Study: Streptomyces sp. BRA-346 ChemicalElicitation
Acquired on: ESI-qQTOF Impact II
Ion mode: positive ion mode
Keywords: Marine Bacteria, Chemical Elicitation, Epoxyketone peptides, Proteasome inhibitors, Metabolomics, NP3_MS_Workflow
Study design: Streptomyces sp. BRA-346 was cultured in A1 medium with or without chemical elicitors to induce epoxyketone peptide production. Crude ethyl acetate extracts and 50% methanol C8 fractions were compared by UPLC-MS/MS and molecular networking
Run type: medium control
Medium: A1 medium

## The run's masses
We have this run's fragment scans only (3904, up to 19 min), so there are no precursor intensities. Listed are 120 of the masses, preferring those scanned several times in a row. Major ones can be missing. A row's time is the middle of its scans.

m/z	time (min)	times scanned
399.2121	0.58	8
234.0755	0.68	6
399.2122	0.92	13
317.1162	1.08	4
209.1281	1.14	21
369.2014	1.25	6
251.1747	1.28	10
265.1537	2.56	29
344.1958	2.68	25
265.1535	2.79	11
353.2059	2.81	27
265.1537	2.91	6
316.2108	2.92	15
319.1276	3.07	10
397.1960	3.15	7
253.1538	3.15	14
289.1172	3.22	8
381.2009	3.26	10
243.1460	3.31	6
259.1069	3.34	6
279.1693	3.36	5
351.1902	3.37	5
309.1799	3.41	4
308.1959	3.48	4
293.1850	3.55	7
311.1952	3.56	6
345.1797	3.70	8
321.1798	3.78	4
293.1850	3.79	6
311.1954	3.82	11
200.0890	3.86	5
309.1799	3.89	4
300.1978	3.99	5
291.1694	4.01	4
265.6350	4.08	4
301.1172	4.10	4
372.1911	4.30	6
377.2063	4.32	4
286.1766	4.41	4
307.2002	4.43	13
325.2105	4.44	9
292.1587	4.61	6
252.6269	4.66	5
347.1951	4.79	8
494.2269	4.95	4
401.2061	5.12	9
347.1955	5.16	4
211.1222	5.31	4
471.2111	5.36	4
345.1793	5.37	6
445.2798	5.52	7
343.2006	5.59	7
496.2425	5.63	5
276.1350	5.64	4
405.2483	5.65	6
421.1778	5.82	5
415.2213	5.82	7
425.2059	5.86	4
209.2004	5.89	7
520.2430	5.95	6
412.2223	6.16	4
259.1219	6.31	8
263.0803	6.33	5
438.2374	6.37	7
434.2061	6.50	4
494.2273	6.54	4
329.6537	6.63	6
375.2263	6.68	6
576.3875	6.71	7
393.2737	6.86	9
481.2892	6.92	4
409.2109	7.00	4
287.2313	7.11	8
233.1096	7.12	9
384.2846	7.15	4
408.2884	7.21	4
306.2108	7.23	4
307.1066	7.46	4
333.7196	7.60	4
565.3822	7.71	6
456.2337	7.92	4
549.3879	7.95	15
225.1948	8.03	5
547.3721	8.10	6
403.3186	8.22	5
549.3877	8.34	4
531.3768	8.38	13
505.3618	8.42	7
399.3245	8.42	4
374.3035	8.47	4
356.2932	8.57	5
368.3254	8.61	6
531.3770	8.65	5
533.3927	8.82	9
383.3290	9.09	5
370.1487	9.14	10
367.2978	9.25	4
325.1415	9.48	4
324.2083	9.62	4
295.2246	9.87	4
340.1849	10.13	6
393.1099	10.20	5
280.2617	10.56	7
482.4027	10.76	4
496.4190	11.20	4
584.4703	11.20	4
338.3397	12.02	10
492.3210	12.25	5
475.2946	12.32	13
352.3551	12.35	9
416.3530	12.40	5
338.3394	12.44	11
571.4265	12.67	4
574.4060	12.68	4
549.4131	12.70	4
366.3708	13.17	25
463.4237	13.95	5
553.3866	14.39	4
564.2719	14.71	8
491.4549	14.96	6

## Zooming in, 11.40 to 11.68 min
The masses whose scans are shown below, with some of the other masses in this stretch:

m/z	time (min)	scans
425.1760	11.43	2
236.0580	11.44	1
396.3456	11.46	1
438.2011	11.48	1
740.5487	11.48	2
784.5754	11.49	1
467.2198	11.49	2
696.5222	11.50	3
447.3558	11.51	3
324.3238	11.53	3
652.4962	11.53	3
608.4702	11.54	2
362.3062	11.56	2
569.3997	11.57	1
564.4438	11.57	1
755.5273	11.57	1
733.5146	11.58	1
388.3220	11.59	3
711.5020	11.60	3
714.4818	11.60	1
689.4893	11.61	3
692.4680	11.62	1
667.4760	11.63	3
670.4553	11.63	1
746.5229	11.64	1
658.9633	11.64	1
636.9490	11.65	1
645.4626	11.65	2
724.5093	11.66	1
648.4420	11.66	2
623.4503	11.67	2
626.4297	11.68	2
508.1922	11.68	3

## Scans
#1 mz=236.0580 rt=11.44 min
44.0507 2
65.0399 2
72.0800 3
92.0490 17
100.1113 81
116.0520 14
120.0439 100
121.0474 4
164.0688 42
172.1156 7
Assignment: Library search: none. No confident formula. Fragments with one fitting formula: 100.1113 C6H14N+, 92.0490 C6H6N+.

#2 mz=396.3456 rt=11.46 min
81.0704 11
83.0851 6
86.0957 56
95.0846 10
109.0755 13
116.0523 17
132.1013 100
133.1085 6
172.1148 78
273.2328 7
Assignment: Probably FA 18:1 amide of leucine, C24H45NO3, as [M+H]+. Estimated probability 0.77.
Peaks: 81.0704 C6H9+ | 83.0851 C6H11+ | 86.0957 C5H12N+ | 95.0846 C7H11+ | 132.1013 C6H14NO2+

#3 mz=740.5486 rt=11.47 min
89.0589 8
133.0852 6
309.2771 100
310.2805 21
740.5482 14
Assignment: Ion C38H78NO12+, likely [M+NH4]+ of C38H74O12; structure open. Estimated probability 0.99. Class: Fatty Acyls.
Peaks: 89.0589 C4H9O2+ | 133.0852 C6H13O3+ | 309.2771 C20H37O2+ | 740.5482 precursor
Possible structures for C38H74O12 [M+NH4]+ (probability): CCCCCCCCC=CCCCCCCCC(=O)OCCOCCOCCOCCOCCOCCOCCOCCOCCOCCO (in silico) 22% | other 78%

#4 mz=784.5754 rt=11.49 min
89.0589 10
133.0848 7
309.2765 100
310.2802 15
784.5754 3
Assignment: Ion C40H82NO13+, likely [M+NH4]+ of C40H78O13; structure open. Estimated probability 0.97.
Peaks: 89.0589 C4H9O2+ | 133.0848 C6H13O3+ | 309.2765 C20H37O2+ | 784.5754 precursor
Possible structures for C40H78O13 [M+NH4]+ (probability): CCCCCCCCC=CCCCCCCCC(=O)OCCOCCOCCOCCOCCOCCOCCOCCOCCOCCOCCO (in silico) 20% | other 80%

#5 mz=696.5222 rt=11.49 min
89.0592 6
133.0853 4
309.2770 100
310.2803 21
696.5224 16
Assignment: [M+NH4]+ of C36H70O11; a weak lead is CCCCCCCCC=CCCCCCCCC(=O)OCCOCCOCCOCCOCCOCCOCCOCCOCCO or something close to it. Estimated probability 0.56.
Peaks: 89.0592 C4H9O2+ | 133.0853 C6H13O3+ | 309.2770 C20H37O2+ | 696.5224 precursor

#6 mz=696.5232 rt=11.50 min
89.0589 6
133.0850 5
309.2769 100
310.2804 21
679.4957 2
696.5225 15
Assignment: [M+NH4]+ of C36H70O11; a weak lead is CCCCCCCCC=CCCCCCCCC(=O)OCCOCCOCCOCCOCCOCCOCCOCCOCCO or something close to it. Estimated probability 0.56.
Peaks: 89.0589 C4H9O2+ | 133.0850 C6H13O3+ | 309.2769 C20H37O2+ | 696.5225 precursor

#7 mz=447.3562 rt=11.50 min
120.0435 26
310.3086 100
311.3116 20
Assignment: Ion C27H47N2O3+, likely [M+H]+ of C27H46N2O3; structure open. Estimated probability 0.86. Class: Benzene and substituted derivatives.
Peaks: 310.3086 C20H40NO+

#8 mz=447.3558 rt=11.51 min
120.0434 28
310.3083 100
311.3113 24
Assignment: Ion C27H47N2O3+, likely [M+H]+ of C27H46N2O3; structure open. Estimated probability 0.86. Class: Benzene and substituted derivatives.
Peaks: 310.3083 C20H40NO+

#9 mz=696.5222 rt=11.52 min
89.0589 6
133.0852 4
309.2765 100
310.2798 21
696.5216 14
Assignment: [M+NH4]+ of C36H70O11; a weak lead is CCCCCCCCC=CCCCCCCCC(=O)OCCOCCOCCOCCOCCOCCOCCOCCOCCO or something close to it. Estimated probability 0.56.
Peaks: 89.0589 C4H9O2+ | 133.0852 C6H13O3+ | 309.2765 C20H37O2+ | 696.5216 precursor

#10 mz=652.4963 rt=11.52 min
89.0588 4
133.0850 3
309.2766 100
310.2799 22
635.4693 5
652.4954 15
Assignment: [M+NH4]+ of C34H66O10; a weak lead is CCCCCCCCC=CCCCCCCCC(=O)OCCOCCOCCOCCOCCOCCOCCOCCO or something close to it. Estimated probability 0.61. Class: Fatty Acyls.
Peaks: 309.2766 C20H37O2+ | 635.4693 C34H67O10+ loss of NH3 | 652.4954 precursor

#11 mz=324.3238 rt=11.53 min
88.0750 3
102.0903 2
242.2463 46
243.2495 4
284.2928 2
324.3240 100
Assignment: Ion C21H42NO+, likely [M+H]+ of C21H41NO; structure open. Estimated probability 0.99.
Peaks: 88.0750 C4H10NO+ | 242.2463 C15H32NO+ loss of C6H10 | 324.3240 precursor
Possible structures for C21H41NO [M+H]+ (probability): CCCCCCCCCCCCCCC(=O)NC1CCCCC1 (in silico) 23% | other 77%

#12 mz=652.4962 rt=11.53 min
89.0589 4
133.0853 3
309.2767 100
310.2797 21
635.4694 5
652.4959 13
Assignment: [M+NH4]+ of C34H66O10; a weak lead is CCCCCCCCC=CCCCCCCCC(=O)OCCOCCOCCOCCOCCOCCOCCOCCO or something close to it. Estimated probability 0.61. Class: Fatty Acyls.
Peaks: 309.2767 C20H37O2+ | 635.4694 C34H67O10+ loss of NH3 | 652.4959 precursor

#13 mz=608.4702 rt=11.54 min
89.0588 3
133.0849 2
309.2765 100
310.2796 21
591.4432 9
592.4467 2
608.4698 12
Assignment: Ion C32H66NO9+, likely [M+NH4]+ of C32H62O9; structure open. Estimated probability 0.99. Class: Fatty Acyls.
Peaks: 309.2765 C20H37O2+ | 591.4432 C32H63O9+ loss of NH3 | 608.4698 precursor
Possible structures for C32H62O9 [M+NH4]+ (probability): CCCCCCCCC=CCCCCCCCC(=O)OCCOCCOCCOCCOCCOCCOCCO (in silico) 17% | other 83%

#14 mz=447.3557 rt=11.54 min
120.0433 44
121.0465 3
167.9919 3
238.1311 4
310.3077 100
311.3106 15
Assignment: Ion C27H47N2O3+, likely [M+H]+ of C27H46N2O3; structure open. Estimated probability 0.86. Class: Benzene and substituted derivatives.
Peaks: 310.3077 C20H40NO+

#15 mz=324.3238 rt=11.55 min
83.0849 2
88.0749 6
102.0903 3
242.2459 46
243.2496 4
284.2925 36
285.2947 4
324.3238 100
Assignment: Ion C21H42NO+, likely [M+H]+ of C21H41NO; structure open. Estimated probability 0.90.
Peaks: 88.0749 C4H10NO+ | 102.0903 C5H12NO+ | 242.2459 C15H32NO+ loss of C6H10 | 284.2925 C18H38NO+ loss of C3H4 | 324.3238 precursor
Possible structures for C21H41NO [M+H]+ (probability): CCCCCCCCCCCCCCC(=O)NC1CCCCC1 (in silico) 23% | other 77%

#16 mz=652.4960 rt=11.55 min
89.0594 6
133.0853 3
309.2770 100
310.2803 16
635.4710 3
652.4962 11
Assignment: [M+NH4]+ of C34H66O10; a weak lead is CCCCCCCCC=CCCCCCCCC(=O)OCCOCCOCCOCCOCCOCCOCCOCCO or something close to it. Estimated probability 0.60.
Peaks: 309.2770 C20H37O2+ | 652.4962 precursor

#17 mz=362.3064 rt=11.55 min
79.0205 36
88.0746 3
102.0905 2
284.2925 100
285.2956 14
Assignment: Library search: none. Formula candidates: C20H44NO2S+, score 0.12.

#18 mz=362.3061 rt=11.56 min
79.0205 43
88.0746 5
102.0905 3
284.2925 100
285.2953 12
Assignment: Level 2: 3-Pentadecylcatechol | C21H36O2 | [M+CH3CN+H]+ | C(CCCCCC)CCCCCCCCc1cccc(O)c1O The spectrum does not place double bonds or branches.
Peaks: 88.0746 C4H10NO+

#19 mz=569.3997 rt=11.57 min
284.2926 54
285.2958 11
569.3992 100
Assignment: The ion is C30H58NaO8+. Another ion of the same compound would help confirm this.

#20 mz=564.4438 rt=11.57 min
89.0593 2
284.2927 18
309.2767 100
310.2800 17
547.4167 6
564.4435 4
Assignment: [M+NH4]+ of C30H58O8; probably CCCCCCCCC=CCCCCCCCC(=O)OCCOCCOCCOCCOCCOCCO or a near isomer. Estimated probability 0.72.
Peaks: 284.2927 C18H38NO+ | 309.2767 C20H37O2+ | 547.4167 C30H59O8+ loss of NH3 | 564.4435 precursor

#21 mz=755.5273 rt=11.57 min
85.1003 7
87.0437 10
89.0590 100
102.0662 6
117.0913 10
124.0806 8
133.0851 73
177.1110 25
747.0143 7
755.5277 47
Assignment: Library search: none. No confident formula. Fragments with one fitting formula: 117.0913 C6H13O2+, 89.0590 C4H9O2+, 87.0437 C4H7O2+, 85.1003 C6H13+.

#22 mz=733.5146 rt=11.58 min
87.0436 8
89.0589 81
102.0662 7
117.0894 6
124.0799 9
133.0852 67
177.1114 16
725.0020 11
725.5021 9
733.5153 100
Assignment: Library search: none. No confident formula. Fragments with one fitting formula: 89.0589 C4H9O2+, 87.0436 C4H7O2+.

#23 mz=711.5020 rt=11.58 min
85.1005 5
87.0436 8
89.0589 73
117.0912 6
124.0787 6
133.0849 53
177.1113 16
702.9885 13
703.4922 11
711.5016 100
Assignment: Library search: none. Formula candidates: C40H71O10+, score 0.11. Fragments with one fitting formula: 117.0912 C6H13O2+, 89.0589 C4H9O2+, 87.0436 C4H7O2+, 85.1005 C6H13+.

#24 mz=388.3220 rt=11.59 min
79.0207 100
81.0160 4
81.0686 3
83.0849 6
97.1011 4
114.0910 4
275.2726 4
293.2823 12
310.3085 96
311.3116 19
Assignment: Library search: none. Formula candidates: C22H46NO2S+, score 0.09. Fragments with one fitting formula: 83.0849 C6H11+.

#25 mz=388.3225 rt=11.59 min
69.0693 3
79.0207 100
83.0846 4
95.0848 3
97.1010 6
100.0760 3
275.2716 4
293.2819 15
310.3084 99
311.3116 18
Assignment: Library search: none. Formula candidates: C22H46NO2S+, score 0.13. Fragments with one fitting formula: 97.1010 C7H13+.

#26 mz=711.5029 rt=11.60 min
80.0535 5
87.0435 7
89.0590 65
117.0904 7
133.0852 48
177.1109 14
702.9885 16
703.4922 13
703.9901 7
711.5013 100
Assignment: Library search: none. Formula candidates: C40H71O10+, score 0.08. Fragments with one fitting formula: 89.0590 C4H9O2+, 87.0435 C4H7O2+.

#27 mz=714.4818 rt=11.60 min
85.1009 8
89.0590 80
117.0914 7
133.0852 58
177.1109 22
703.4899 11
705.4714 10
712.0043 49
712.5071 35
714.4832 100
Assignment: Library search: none. No confident formula. Fragments with one fitting formula: 117.0914 C6H13O2+, 89.0590 C4H9O2+, 85.1009 C6H13+.

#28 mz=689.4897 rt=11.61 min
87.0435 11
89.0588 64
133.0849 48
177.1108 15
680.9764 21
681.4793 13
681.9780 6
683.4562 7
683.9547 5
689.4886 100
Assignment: Best ion formula, uncertain: C39H70NaO8+. This spectrum alone may not be enough to confirm it. Estimated probability 0.60.
Peaks: 87.0435 C4H7O2+ | 689.4886 precursor

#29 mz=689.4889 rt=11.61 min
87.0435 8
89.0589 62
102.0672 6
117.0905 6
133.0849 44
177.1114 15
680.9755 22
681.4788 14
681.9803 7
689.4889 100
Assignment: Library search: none. No confident formula. Fragments with one fitting formula: 89.0589 C4H9O2+, 87.0435 C4H7O2+.

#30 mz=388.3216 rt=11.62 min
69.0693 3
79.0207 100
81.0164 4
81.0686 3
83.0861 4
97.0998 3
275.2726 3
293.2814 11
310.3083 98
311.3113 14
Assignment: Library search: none. Formula candidates: C22H46NO2S+, score 0.16.

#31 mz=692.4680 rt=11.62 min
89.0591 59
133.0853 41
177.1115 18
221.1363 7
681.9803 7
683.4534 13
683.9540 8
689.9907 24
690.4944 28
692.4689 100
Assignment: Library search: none. No confident formula. Fragments with one fitting formula: 89.0591 C4H9O2+.

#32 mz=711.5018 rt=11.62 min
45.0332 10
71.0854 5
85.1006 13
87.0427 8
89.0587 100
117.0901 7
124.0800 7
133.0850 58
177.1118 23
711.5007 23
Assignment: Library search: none. Formula candidates: C40H71O10+, score 0.38. Fragments with one fitting formula: 89.0587 C4H9O2+, 87.0427 C4H7O2+, 85.1006 C6H13+, 45.0332 C2H5O+.

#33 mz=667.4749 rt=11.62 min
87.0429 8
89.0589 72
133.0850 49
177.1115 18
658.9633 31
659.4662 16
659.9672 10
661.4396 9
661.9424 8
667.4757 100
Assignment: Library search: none. No confident formula. Fragments with one fitting formula: 89.0589 C4H9O2+, 87.0429 C4H7O2+.

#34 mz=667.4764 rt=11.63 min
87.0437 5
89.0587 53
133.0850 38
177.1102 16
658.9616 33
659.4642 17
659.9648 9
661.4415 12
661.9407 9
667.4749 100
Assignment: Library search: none. No confident formula. Fragments with one fitting formula: 89.0587 C4H9O2+, 87.0437 C4H7O2+.

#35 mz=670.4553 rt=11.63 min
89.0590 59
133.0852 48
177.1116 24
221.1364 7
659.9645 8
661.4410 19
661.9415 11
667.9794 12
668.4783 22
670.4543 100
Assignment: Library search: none. No confident formula. Fragments with one fitting formula: 89.0590 C4H9O2+.

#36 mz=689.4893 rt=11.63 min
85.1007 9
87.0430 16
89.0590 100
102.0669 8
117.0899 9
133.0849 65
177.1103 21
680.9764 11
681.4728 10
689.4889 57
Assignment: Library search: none. No confident formula. Fragments with one fitting formula: 89.0590 C4H9O2+, 87.0430 C4H7O2+, 85.1007 C6H13+.

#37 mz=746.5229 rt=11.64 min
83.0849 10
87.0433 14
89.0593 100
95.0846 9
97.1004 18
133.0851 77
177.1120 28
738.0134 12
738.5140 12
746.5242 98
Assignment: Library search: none. Formula candidates: C40H77NO9P+, score 0.09. Fragments with one fitting formula: 97.1004 C7H13+, 95.0846 C7H11+, 89.0593 C4H9O2+, 87.0433 C4H7O2+, 83.0849 C6H11+.

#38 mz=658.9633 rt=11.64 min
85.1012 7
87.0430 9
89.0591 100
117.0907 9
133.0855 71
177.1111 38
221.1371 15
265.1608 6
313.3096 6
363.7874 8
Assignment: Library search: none. No confident formula. Fragments with one fitting formula: 89.0591 C4H9O2+, 87.0430 C4H7O2+, 85.1012 C6H13+.

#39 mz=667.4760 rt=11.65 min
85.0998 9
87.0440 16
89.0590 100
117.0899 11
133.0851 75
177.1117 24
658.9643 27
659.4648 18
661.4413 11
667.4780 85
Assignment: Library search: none. Formula candidates: C38H67O9+, score 0.26. Fragments with one fitting formula: 89.0590 C4H9O2+, 87.0440 C4H7O2+, 85.0998 C6H13+.

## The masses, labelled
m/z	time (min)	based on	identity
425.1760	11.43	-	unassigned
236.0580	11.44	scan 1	unassigned
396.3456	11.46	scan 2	likely FA 18:1 amide of leucine, C24H45NO3 [M+H]+
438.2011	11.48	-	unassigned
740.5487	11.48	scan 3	probably C38H74O12 [M+NH4]+
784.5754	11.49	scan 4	probably C40H78O13 [M+NH4]+
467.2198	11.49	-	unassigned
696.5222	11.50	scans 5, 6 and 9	tentatively CCCCCCCCC=CCCCCCCCC(=O)OCCOCCOCCOCCOCCOCCOCCOCCOCCO or an isomer, C36H70O11 [M+NH4]+, usually a lab contaminant
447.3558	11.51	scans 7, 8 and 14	probably C27H46N2O3 [M+H]+
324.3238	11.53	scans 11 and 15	probably C21H41NO [M+H]+
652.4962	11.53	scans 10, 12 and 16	tentatively CCCCCCCCC=CCCCCCCCC(=O)OCCOCCOCCOCCOCCOCCOCCOCCO or an isomer, C34H66O10 [M+NH4]+, usually a lab contaminant
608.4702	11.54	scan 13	probably C32H62O9 [M+NH4]+
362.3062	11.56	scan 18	putatively 3-Pentadecylcatechol or an isomer, C21H36O2 [M+CH3CN+H]+
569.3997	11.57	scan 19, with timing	probably [M+Na]+ of the molecule that gives 564.4438 (likely CCCCCCCCC=CCCCCCCCC(=O)OCCOCCOCCOCCOCCOCCO or an isomer), usually a lab contaminant
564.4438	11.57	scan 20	likely CCCCCCCCC=CCCCCCCCC(=O)OCCOCCOCCOCCOCCOCCO or an isomer, C30H58O8 [M+NH4]+, usually a lab contaminant
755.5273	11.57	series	probably a PEG-type polymer or detergent, in a series with steps of C2H4O
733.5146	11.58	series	probably a PEG-type polymer or detergent, in a series with steps of C2H4O
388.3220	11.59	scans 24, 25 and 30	unassigned
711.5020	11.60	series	probably a PEG-type polymer or detergent, in a series with steps of C2H4O
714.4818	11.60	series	probably a PEG-type polymer or detergent, in a series with steps of C2H4O
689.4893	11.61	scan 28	tentatively C39H70NaO8+, in a PEG-type series, so probably a contaminant
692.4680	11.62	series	probably a PEG-type polymer or detergent, in a series with steps of C2H4O
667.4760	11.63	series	probably a PEG-type polymer or detergent, in a series with steps of C2H4O
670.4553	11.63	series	probably a PEG-type polymer or detergent, in a series with steps of C2H4O
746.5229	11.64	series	probably a PEG-type polymer or detergent, in a series with steps of C2H4O
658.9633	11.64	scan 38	unassigned
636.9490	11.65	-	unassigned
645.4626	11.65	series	probably a PEG-type polymer or detergent, in a series with steps of C2H4O
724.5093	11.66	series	probably a PEG-type polymer or detergent, in a series with steps of C2H4O
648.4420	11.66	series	probably a PEG-type polymer or detergent, in a series with steps of C2H4O
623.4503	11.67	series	probably a PEG-type polymer or detergent, in a series with steps of C2H4O
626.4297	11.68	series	probably a PEG-type polymer or detergent, in a series with steps of C2H4O
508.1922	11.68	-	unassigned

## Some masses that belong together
- At 11.57 min, 2 masses probably come from one molecule, likely CCCCCCCCC=CCCCCCCCC(=O)OCCOCCOCCOCCOCCOCCO or an isomer (C30H58O8), usually a lab contaminant: 564.4438 [M+NH4]+ and 569.3997 [M+Na]+.